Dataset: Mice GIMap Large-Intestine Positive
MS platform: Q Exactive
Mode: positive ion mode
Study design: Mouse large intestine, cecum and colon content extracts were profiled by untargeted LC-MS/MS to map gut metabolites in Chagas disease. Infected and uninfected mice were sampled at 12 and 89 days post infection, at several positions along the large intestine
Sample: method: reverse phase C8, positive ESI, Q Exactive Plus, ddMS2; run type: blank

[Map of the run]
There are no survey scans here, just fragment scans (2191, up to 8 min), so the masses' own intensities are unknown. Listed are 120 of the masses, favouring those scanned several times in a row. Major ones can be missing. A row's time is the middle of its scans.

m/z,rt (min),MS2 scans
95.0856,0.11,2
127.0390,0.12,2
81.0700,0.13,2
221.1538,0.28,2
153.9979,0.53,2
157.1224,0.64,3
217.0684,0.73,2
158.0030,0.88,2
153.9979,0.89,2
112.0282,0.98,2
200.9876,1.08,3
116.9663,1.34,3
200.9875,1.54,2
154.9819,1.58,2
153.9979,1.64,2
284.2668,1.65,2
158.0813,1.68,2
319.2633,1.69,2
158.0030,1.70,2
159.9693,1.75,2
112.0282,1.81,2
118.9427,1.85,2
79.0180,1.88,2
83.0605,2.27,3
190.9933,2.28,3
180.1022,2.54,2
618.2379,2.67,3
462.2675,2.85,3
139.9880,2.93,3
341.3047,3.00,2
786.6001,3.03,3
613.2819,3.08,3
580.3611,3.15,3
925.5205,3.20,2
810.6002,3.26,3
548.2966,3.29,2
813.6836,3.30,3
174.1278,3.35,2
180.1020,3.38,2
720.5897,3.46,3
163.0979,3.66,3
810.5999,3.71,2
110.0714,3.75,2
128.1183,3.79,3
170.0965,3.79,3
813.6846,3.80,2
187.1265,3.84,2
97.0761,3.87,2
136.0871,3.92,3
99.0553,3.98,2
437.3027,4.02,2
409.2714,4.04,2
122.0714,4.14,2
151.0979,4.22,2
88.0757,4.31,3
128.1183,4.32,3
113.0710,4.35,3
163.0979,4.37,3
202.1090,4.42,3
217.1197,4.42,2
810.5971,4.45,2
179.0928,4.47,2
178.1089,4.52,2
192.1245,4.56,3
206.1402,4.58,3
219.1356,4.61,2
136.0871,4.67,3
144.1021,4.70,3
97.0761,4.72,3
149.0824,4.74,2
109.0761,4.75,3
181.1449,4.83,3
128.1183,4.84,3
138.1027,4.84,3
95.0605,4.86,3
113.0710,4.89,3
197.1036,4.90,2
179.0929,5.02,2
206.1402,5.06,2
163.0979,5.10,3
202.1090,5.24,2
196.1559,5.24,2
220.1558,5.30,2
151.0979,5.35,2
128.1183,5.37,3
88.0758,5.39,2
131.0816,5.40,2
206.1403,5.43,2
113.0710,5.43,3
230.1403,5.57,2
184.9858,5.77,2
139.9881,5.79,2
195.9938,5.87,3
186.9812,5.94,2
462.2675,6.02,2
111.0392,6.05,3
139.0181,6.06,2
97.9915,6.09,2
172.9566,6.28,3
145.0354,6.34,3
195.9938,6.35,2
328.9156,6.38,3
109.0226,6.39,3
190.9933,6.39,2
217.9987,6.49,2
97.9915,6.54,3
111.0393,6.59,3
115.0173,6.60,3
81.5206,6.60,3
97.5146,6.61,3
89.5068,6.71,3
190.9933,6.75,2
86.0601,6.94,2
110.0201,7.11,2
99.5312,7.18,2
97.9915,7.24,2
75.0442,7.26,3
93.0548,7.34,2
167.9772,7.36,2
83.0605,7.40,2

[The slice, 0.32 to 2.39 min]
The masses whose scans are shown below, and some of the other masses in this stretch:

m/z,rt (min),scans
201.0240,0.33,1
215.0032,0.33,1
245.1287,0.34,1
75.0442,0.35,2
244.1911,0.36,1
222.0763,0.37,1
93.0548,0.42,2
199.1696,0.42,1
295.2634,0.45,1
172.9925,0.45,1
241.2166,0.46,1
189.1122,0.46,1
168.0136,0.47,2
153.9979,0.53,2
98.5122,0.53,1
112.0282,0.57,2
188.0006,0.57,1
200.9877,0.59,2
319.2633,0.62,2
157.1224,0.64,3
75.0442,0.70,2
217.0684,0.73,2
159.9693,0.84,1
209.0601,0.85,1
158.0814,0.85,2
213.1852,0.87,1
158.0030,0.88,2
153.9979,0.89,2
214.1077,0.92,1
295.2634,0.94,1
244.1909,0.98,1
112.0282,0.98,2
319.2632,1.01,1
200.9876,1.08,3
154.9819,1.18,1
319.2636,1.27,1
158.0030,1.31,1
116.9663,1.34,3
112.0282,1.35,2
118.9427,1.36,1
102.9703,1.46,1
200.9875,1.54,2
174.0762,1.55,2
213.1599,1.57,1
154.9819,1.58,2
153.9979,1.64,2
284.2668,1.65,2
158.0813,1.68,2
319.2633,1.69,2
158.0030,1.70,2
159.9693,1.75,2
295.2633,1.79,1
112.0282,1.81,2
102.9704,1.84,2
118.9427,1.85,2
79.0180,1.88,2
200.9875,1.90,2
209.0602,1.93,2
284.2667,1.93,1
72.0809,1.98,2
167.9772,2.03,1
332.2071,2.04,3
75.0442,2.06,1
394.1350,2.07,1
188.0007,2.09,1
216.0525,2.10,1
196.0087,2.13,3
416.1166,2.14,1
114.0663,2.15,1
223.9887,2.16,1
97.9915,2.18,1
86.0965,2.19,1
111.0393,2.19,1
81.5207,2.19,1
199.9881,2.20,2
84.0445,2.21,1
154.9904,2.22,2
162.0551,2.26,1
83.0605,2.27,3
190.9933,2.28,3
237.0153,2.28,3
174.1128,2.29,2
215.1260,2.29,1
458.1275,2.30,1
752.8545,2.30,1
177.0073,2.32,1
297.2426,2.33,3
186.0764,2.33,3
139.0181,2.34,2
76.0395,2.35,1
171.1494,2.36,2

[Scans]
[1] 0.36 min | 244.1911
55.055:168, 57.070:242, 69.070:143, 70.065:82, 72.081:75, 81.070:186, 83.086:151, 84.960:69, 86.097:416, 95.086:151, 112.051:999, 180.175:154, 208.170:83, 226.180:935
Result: Likely formula C13H25NO3 ([M+H]+, ion C13H26NO3+). Confidence 0.80.
Annotated peaks: 226.180 C13H24NO2+ (loss of H2O); 208.170 C13H22NO+ (loss of 2 H2O); 180.175 C12H22N+ (loss of CH2O2 + H2O); 95.086 C7H11+; 86.097 C5H12N+; 83.086 C6H11+; 81.070 C6H9+; 72.081 C4H10N+; 70.065 C4H8N+; 69.070 C5H9+; 57.070 C4H9+; 55.055 C4H7+

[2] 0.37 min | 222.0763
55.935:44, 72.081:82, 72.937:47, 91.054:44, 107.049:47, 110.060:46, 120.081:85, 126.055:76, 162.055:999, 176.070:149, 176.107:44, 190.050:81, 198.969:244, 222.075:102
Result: Likely formula C11H11NO4 ([M+H]+, ion C11H12NO4+). Confidence 0.79.
Annotated peaks: 222.075 precursor; 190.050 C10H8NO3+ (loss of CH4O); 176.070 C10H10NO2+ (loss of CH2O2); 162.055 C9H8NO2+ (loss of C2H4O2); 126.055 C6H8NO2+ (loss of C5H4O2); 120.081 C8H10N+; 110.060 C6H8NO+; 107.049 C7H7O+; 91.054 C7H7+
Structure candidates for C11H11NO4 [M+H]+, most likely first: Methyl 5-hydroxyoxindole-3-acetate, COC(=O)CC1C(=O)Nc2ccc(O)cc21, p=14%; 3,5-dihydroxy-3-(2-oxopropyl)-1H-indol-2-one, CC(=O)CC1(O)C(=O)Nc2ccc(O)cc21, p=7%; not listed, p=79%

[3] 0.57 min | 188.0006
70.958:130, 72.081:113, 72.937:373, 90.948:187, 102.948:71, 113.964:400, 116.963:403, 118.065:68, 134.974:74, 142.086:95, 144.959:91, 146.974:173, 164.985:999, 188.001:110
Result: Likely inorganic or metal-containing ion. Confidence 0.80.

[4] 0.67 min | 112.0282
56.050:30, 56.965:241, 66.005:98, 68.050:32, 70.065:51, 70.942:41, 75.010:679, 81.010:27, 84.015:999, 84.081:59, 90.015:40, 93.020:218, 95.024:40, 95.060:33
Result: Unassigned.

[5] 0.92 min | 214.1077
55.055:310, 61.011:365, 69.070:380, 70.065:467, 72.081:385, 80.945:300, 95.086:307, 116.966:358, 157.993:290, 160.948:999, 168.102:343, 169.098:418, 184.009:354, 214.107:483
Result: The ion is C10H16NO4+. A better scan would help confirm this.

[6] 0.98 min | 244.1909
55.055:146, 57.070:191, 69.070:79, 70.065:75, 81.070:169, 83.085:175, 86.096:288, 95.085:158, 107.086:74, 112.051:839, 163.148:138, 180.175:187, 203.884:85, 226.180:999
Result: Likely formula C13H25NO3 ([M+H]+, ion C13H26NO3+). Confidence 0.82.
Annotated peaks: 226.180 C13H24NO2+ (loss of H2O); 180.175 C12H22N+ (loss of CH2O2 + H2O); 163.148 C12H19+; 107.086 C8H11+; 95.085 C7H11+; 86.096 C5H12N+; 83.085 C6H11+; 81.070 C6H9+; 70.065 C4H8N+; 69.070 C5H9+; 57.070 C4H9+; 55.055 C4H7+

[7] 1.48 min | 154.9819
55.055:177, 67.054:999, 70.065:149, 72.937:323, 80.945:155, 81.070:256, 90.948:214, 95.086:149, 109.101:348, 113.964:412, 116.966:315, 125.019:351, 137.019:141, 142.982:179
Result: Unassigned.

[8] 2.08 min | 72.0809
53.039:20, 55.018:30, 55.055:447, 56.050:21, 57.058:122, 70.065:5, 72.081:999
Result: The ion is C4H10N+. Confidence 1.00.
Annotated peaks: 72.081 precursor; 56.050 C3H6N+ (loss of CH4); 55.055 C4H7+ (loss of NH3)

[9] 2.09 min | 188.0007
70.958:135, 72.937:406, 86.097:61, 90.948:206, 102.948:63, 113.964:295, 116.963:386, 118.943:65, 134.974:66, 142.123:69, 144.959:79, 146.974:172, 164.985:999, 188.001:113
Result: Likely inorganic or metal-containing ion. Confidence 0.80.

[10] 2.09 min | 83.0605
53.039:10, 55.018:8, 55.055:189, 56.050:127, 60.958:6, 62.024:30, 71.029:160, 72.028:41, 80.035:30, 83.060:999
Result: Likely formula C4H6N2 ([M+H]+, ion C4H7N2+).

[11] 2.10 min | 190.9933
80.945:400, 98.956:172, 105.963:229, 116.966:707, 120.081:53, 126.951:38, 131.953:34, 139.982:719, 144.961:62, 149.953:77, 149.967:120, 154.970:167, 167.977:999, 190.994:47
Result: Likely inorganic or metal-containing ion. Confidence 0.80.

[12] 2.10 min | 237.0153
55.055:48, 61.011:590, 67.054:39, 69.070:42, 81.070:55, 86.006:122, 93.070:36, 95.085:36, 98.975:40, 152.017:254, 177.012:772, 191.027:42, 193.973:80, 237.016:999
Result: [M+H]+ of C10H8N2OS2; best candidate, uncertain: 2-(4,5-dihydro-1,3-thiazol-2-yl)-1,3-benzothiazol-6-ol, Oc1ccc2nc(C3=NCCS3)sc2c1. Confidence 0.52.
Annotated peaks: 237.016 precursor; 191.027 C9H7N2OS+ (loss of CH2S); 177.012 C8H5N2OS+ (loss of C2H4S); 152.017 C7H6NOS+ (loss of C3H3NS); 86.006 C3H4NS+; 61.011 C2H5S+
Structure candidates for C10H8N2OS2 [M+H]+, most likely first: 2-(4,5-dihydro-1,3-thiazol-2-yl)-1,3-benzothiazol-6-ol, Oc1ccc2nc(C3=NCCS3)sc2c1, p=52%; 2-(4,5-dihydro-1,3-thiazol-2-yl)-1,2-benzothiazol-3-one, O=c1c2ccccc2sn1C1=NCCS1, p=4%; 2-(4,5-dihydro-1,3-thiazol-2-yl)-1,3-benzothiazol-4-ol, Oc1cccc2sc(C3=NCCS3)nc12, p=4%; not listed, p=40%

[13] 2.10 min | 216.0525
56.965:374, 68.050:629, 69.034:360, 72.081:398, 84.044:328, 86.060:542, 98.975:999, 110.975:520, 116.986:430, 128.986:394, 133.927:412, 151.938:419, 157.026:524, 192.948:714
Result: Fragments with one fitting formula: 86.060 C4H8NO+, 84.044 C4H6NO+, 72.081 C4H10N+, 69.034 C4H5O+, 68.050 C4H6N+. Commonly read as 84.044 (glutamate or glutamine fragment), though other structures fit.

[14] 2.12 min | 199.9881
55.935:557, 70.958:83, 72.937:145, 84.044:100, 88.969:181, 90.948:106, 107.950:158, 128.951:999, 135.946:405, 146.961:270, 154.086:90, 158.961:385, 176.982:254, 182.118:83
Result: Probably not a sample metabolite as such: iron adduct ion, FeC5H8N2O3+. Confidence 0.95.

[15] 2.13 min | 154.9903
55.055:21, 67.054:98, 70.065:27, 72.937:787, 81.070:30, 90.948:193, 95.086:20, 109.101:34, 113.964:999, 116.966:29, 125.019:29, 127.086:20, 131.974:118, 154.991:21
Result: Likely inorganic or metal-containing ion. Confidence 0.80.

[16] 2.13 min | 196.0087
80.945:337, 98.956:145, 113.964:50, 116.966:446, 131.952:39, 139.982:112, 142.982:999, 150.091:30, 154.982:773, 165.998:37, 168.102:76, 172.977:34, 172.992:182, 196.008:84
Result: Likely inorganic or metal-containing ion. Confidence 0.80.

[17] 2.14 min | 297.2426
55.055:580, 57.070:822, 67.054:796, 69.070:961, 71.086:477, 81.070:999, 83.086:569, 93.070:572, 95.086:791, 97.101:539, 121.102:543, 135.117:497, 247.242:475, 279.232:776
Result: Neutral losses: H2O to 279.232. Fragments with one fitting formula: 135.117 C10H15+, 121.102 C9H13+, 97.101 C7H13+, 95.086 C7H11+, 93.070 C7H9+, 83.086 C6H11+, 81.070 C6H9+, 71.086 C5H11+, 69.070 C5H9+, 67.054 C5H7+, 57.070 C4H9+, 55.055 C4H7+.

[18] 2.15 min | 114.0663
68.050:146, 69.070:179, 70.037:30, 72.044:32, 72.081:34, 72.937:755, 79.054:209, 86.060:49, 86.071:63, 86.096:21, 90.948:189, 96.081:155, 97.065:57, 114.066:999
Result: The ion is C4H8N3O+.

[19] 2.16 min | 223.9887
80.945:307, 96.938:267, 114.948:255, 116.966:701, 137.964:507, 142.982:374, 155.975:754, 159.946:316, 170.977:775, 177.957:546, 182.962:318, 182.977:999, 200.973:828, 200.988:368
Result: Likely inorganic or metal-containing ion. Confidence 0.80.

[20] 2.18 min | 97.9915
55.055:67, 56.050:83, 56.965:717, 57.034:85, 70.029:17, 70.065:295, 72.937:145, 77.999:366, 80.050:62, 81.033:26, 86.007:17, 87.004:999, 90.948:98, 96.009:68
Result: Probably not a sample metabolite as such: magnesium adduct ion, MgC2H4NS+. Confidence 0.91.

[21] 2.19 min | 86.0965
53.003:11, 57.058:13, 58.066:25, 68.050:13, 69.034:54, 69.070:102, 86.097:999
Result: Likely formula C5H11N ([M+H]+, ion C5H12N+). Confidence 0.80.
Annotated peaks: 86.097 precursor; 69.070 C5H9+ (loss of NH3); 58.066 C3H8N+ (loss of C2H4)
Structure candidates for C5H11N [M+H]+, most likely first: pentan-2-imine, CCCC(C)=N, p=6%; Piperidine, C1CCNCC1, p=6%; not listed, p=88%

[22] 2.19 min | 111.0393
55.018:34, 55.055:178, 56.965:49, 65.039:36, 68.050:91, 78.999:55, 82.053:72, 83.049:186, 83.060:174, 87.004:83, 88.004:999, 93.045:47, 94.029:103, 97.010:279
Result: No confident match or formula.

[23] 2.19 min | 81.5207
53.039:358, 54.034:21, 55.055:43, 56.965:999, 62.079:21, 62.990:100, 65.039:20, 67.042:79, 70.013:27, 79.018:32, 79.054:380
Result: Unassigned.

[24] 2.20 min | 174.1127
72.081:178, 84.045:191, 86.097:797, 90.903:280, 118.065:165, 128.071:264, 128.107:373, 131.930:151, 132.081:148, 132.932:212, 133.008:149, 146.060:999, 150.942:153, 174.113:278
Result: Likely formula C8H15NO3 ([M+H]+, ion C8H16NO3+).

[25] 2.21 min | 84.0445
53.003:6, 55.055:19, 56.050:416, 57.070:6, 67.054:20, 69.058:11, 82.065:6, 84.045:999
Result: Likely formula C4H5NO ([M+H]+, ion C4H6NO+). Confidence 0.80.
Annotated peaks: 84.045 precursor; 56.050 C3H6N+ (loss of CO)

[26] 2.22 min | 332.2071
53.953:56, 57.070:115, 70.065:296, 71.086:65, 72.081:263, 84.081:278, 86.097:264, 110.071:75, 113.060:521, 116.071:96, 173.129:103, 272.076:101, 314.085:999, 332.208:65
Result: Likely formula C16H29NO6 ([M+H]+, ion C16H30NO6+). A better scan would help confirm this. Confidence 0.76.
Annotated peaks: 332.208 precursor; 116.071 C5H10NO2+; 113.060 C6H9O2+; 86.097 C5H12N+; 84.081 C5H10N+; 72.081 C4H10N+; 71.086 C5H11+; 70.065 C4H8N+; 57.070 C4H9+
Structure candidates for C16H29NO6 [M+H]+, most likely first: 3-hydroxyundecanoyl glutamic acid, CCCCCCCCC(O)CC(=O)NC(CCC(=O)O)C(=O)O (in silico), p=12%; not listed, p=88%

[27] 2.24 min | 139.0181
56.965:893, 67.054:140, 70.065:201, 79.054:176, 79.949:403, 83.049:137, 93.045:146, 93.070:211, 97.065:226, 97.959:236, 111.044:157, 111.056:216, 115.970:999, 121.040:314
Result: Fragments with one fitting formula: 93.045 C5H5N2+.

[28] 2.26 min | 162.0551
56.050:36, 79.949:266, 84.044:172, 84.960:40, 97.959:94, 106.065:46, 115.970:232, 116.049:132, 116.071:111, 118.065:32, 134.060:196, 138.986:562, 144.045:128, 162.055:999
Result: The ion is C9H8NO2+.

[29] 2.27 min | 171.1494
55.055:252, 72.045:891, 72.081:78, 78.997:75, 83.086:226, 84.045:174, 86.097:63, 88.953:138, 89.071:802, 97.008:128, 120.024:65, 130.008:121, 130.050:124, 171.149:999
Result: Likely formula C9H18N2O ([M+H]+, ion C9H19N2O+). Confidence 0.85.
Annotated peaks: 171.149 precursor; 89.071 C3H9N2O+ (loss of C6H10); 86.097 C5H12N+ (loss of C4H7NO); 84.045 C4H6NO+ (loss of C5H13N); 83.086 C6H11+ (loss of C3H8N2O); 72.081 C4H10N+ (loss of C5H9NO); 72.045 C3H6NO+ (loss of C6H13N); 55.055 C4H7+
Structure candidates for C9H18N2O [M+H]+, most likely first: 3-Cyclohexyl-1,1-dimethylurea, CN(C)C(=O)NC1CCCCC1, p=27%; not listed, p=73%

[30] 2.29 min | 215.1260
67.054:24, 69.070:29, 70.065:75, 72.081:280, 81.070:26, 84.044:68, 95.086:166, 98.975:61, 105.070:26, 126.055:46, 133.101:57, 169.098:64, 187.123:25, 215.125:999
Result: Fragments with one fitting formula: 169.098 C8H13N2O2+, 95.086 C7H11+, 81.070 C6H9+, 72.081 C4H10N+, 70.065 C4H8N+, 69.070 C5H9+. Commonly read as 70.065 (proline immonium), though other structures fit.

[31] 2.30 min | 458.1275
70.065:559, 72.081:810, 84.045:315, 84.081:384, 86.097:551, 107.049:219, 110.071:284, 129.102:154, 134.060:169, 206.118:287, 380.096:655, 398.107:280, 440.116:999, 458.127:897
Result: Likely formula C17H25NO12 ([M+Na]+, ion C17H25NNaO12+). This ion alone may not settle the call. Confidence 0.73.
Annotated peaks: 458.127 precursor; 440.116 C17H23NNaO11+ (loss of H2O); 398.107 C15H21NNaO10+ (loss of C2H4O2); 380.096 C15H19NNaO9+ (loss of C2H6O3); 206.118 C12H16NO2+; 134.060 C8H8NO+; 107.049 C7H7O+; 86.097 C5H12N+; 84.081 C5H10N+; 84.045 C4H6NO+; 72.081 C4H10N+; 70.065 C4H8N+

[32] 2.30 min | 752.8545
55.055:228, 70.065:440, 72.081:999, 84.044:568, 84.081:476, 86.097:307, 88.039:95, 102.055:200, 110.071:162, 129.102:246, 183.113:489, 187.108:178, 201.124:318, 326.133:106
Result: Fragments with one fitting formula: 129.102 C6H13N2O+, 110.071 C5H8N3+, 102.055 C4H8NO2+, 88.039 C3H6NO2+, 86.097 C5H12N+, 84.081 C5H10N+, 84.044 C4H6NO+, 72.081 C4H10N+, 70.065 C4H8N+, 55.055 C4H7+. Commonly read as 110.071 (histidine immonium), 86.097 (leucine or isoleucine immonium), 84.081 (lysine or pipecolate immonium), though other structures fit.

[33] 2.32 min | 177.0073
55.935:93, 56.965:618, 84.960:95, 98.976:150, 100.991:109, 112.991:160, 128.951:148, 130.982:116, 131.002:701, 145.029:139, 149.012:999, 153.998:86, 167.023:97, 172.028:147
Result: Probably not a sample metabolite as such: calcium adduct ion, CaC4H9O5+. Confidence 0.95.

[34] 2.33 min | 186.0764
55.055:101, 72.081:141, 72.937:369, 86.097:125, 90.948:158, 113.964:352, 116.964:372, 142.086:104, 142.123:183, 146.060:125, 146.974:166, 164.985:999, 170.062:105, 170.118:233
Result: The ion is C8H12NO4+. A better scan would help confirm this. Much of the strong signal is not assigned to this ion.

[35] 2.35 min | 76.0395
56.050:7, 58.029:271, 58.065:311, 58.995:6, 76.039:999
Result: Likely formula C2H5NO2 ([M+H]+, ion C2H6NO2+).

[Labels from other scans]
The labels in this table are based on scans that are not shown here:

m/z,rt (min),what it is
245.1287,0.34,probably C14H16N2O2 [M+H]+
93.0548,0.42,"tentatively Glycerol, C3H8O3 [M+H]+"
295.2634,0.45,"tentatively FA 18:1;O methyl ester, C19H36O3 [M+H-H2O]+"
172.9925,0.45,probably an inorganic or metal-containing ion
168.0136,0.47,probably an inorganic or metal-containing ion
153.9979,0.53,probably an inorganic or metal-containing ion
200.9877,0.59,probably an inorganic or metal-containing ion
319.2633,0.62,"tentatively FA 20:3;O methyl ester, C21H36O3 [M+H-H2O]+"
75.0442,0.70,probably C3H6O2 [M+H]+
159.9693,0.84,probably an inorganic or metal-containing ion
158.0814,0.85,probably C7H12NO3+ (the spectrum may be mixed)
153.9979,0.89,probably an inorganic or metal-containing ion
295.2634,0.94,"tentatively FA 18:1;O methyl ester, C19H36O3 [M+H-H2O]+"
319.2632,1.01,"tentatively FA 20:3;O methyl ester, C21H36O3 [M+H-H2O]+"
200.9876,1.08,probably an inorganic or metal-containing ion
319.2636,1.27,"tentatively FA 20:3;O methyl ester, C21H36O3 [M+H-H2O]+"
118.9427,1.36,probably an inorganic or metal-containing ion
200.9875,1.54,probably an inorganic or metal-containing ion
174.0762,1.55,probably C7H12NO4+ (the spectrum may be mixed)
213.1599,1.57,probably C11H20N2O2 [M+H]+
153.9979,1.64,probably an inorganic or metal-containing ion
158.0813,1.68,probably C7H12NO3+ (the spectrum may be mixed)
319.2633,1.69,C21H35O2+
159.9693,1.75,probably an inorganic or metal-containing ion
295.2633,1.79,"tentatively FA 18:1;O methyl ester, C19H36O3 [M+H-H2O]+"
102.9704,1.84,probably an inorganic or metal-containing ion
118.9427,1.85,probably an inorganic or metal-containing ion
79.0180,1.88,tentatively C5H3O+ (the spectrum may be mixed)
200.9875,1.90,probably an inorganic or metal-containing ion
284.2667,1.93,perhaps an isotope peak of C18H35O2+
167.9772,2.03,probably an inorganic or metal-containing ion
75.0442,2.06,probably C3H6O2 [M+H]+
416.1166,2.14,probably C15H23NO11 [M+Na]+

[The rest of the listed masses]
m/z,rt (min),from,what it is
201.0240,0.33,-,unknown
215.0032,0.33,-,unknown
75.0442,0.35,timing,probably [M+H-H2O]+ of the molecule that gives 93.0548 (tentatively Glycerol)
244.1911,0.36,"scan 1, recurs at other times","probably C13H25NO3 [M+H]+ (perhaps background, or a peak's tail)"
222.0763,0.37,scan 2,probably C11H11NO4 [M+H]+
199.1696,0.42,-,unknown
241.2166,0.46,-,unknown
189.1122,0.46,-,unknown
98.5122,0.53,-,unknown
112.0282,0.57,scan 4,unknown
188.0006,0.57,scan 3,probably an inorganic or metal-containing ion
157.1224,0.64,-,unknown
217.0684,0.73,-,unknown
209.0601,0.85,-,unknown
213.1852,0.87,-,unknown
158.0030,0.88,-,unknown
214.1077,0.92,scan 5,probably C10H16NO4+
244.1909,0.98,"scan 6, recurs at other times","probably C13H25NO3 [M+H]+ (perhaps background, or a peak's tail)"
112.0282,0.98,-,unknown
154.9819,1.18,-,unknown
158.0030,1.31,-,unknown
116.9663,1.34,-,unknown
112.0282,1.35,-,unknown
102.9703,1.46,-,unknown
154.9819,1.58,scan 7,unknown
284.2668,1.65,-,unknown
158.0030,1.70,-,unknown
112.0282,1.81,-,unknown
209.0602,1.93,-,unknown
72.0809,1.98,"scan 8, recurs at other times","C4H10N+ (perhaps background, or a peak's tail)"
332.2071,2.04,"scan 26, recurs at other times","probably C16H29NO6 [M+H]+ (perhaps background, or a peak's tail)"
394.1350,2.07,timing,probably [M+H]+ of the molecule that gives 416.1166 (C15H23NO11)
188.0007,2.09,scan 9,probably an inorganic or metal-containing ion
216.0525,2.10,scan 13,unknown
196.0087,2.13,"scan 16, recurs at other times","probably an inorganic or metal-containing ion (perhaps background, or a peak's tail)"
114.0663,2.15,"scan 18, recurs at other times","probably C4H8N3O+ (perhaps background, or a peak's tail)"
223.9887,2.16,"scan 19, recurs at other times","probably an inorganic or metal-containing ion (perhaps background, or a peak's tail)"
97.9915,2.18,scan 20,probably a magnesium adduct ion
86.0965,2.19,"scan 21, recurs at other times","probably C5H11N [M+H]+ (perhaps background, or a peak's tail)"
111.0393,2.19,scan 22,unknown
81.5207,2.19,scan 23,unknown
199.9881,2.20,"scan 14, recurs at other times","probably an iron adduct ion (perhaps background, or a peak's tail)"
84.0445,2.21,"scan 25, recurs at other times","probably C4H5NO [M+H]+ (perhaps background, or a peak's tail)"
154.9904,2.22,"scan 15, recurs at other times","probably an inorganic or metal-containing ion (perhaps background, or a peak's tail)"
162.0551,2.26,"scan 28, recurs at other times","probably C9H8NO2+ (perhaps background, or a peak's tail)"
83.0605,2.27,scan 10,probably C4H6N2 [M+H]+
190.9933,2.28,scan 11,probably an inorganic or metal-containing ion
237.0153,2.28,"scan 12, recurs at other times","tentatively 2-(4,5-dihydro-1,3-thiazol-2-yl)-1,3-benzothiazol-6-ol, C10H8N2OS2 [M+H]+ (perhaps background, or a peak's tail)"
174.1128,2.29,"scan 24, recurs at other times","probably C8H15NO3 [M+H]+ (perhaps background, or a peak's tail)"
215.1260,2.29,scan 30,unknown
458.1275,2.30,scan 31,probably C17H25NO12 [M+Na]+
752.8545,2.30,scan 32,unknown
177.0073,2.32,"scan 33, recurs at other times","probably a calcium adduct ion (perhaps background, or a peak's tail)"
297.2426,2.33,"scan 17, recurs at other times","unknown (perhaps background, or a peak's tail)"
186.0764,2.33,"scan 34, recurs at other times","probably C8H12NO4+ (the spectrum may be mixed) (perhaps background, or a peak's tail)"
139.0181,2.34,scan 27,unknown
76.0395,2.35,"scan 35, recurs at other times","probably C2H5NO2 [M+H]+ (perhaps background, or a peak's tail)"
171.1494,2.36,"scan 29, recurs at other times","probably C9H18N2O [M+H]+ (perhaps background, or a peak's tail)"

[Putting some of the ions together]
- At 0.42 min, 2 masses probably come from one molecule, tentatively Glycerol (C3H8O3): 93.0548 [M+H]+ and 75.0442 [M+H-H2O]+.
- At 2.14 min, 2 masses probably come from one molecule, C15H23NO11: 416.1166 [M+Na]+ and 394.1350 [M+H]+.